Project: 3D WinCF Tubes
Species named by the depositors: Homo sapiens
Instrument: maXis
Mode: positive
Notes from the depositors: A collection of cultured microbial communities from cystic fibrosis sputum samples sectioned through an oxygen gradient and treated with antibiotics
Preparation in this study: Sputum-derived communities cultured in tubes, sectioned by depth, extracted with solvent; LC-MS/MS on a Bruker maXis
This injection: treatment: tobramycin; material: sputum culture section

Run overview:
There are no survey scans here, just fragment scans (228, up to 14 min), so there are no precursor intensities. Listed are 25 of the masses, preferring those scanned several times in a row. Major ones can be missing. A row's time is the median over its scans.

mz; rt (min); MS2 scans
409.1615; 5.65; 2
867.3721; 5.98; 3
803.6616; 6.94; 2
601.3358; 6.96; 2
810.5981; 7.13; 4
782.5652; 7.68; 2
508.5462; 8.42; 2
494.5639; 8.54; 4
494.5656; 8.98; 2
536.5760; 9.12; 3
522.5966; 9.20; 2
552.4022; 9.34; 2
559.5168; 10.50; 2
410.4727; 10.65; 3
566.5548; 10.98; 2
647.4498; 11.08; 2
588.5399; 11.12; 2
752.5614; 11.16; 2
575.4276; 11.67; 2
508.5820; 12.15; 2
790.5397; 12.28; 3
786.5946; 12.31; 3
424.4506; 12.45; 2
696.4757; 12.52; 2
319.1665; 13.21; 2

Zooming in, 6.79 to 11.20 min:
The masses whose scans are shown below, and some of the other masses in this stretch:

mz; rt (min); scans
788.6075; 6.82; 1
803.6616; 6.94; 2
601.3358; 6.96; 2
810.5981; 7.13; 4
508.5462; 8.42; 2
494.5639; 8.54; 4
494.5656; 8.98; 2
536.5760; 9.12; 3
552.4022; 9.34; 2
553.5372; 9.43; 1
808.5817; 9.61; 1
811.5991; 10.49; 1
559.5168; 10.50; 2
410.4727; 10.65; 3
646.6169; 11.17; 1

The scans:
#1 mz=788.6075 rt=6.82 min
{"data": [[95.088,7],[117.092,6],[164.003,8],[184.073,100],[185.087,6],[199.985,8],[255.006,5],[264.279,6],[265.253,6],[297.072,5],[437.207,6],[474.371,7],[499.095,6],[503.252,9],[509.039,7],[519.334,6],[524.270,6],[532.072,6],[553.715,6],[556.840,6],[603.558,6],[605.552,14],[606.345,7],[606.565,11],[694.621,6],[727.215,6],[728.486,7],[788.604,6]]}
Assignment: Best ion formula, uncertain: C44H85NO8P+. The selected precursor is its M+2 isotope peak.

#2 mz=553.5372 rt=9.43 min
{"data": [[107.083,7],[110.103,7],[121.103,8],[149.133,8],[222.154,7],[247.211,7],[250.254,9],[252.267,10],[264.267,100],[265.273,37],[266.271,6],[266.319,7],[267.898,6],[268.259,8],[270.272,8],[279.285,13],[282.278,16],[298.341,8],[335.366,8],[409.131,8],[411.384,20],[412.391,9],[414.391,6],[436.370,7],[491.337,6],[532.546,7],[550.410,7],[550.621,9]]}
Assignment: Tentatively the lipid Cer 35:1;O2 (C35H69NO3, [M+H]+). The selected precursor is its M+1 isotope peak.

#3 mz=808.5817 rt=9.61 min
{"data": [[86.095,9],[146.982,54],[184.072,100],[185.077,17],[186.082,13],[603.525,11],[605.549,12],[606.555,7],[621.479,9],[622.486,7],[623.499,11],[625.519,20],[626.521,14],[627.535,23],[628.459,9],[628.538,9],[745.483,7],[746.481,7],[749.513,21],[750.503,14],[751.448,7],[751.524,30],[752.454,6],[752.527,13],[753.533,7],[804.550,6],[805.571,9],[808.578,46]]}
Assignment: Likely the lipid PC 38:5 (C46H82NO8P, [M+H]+).
Peak formulas, by exact mass: m/z 86.095 C5H12N+; m/z 605.549 C39H73O4+; m/z 621.479 C34H70O7P+; m/z 626.521 C37H73NO4P+; m/z 627.535 C41H71O4+; m/z 749.513 C43H74O8P+ (C3H9N lost); m/z 750.503 C42H73NO8P+ (C4H10 lost); m/z 751.524 C43H76O8P+ (C3H7N lost); m/z 808.578 C46H83NO8P+ precursor

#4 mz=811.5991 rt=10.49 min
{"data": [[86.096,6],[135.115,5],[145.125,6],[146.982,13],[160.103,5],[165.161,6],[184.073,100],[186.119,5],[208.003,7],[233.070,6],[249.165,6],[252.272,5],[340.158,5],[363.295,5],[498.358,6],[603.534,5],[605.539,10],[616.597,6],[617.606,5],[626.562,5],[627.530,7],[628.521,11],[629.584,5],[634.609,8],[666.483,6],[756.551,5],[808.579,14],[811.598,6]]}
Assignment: Best ion formula, uncertain: C45H84N2O8P+.
Peak formulas, by exact mass: m/z 86.096 C5H12N+; m/z 249.165 C19H21+; m/z 626.562 C38H77NO3P+; m/z 634.609 C41H80NO3+; m/z 666.483 C38H69NO6P+; m/z 756.551 C42H79NO8P+ (C3H5N lost); m/z 811.598 C45H84N2O8P+ precursor

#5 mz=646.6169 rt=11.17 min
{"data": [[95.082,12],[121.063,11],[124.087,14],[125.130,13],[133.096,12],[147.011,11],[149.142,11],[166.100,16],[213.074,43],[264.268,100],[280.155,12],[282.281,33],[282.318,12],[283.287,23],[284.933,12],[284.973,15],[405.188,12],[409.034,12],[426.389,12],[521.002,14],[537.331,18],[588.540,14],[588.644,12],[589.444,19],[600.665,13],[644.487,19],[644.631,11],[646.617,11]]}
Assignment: Best ion formula, uncertain: C42H80NO3+. This scan alone may not settle the call. Much of the strong signal is not assigned to this ion.

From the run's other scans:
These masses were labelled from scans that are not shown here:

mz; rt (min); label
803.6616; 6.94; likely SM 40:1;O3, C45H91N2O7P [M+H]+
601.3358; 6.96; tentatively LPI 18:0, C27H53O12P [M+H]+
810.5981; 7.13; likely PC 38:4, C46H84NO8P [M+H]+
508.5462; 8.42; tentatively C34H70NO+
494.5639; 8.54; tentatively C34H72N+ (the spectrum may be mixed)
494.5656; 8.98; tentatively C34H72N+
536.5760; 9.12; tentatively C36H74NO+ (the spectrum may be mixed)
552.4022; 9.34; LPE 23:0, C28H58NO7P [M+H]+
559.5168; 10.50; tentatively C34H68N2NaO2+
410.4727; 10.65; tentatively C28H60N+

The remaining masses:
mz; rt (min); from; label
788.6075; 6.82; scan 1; perhaps an isotope peak of C44H85NO8P+
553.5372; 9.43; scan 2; perhaps an isotope peak of C35H70NO3+
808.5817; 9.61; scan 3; likely PC 38:5, C46H82NO8P [M+H]+
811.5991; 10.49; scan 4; tentatively C45H84N2O8P+
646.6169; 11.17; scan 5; tentatively C42H80NO3+ (the spectrum may be mixed)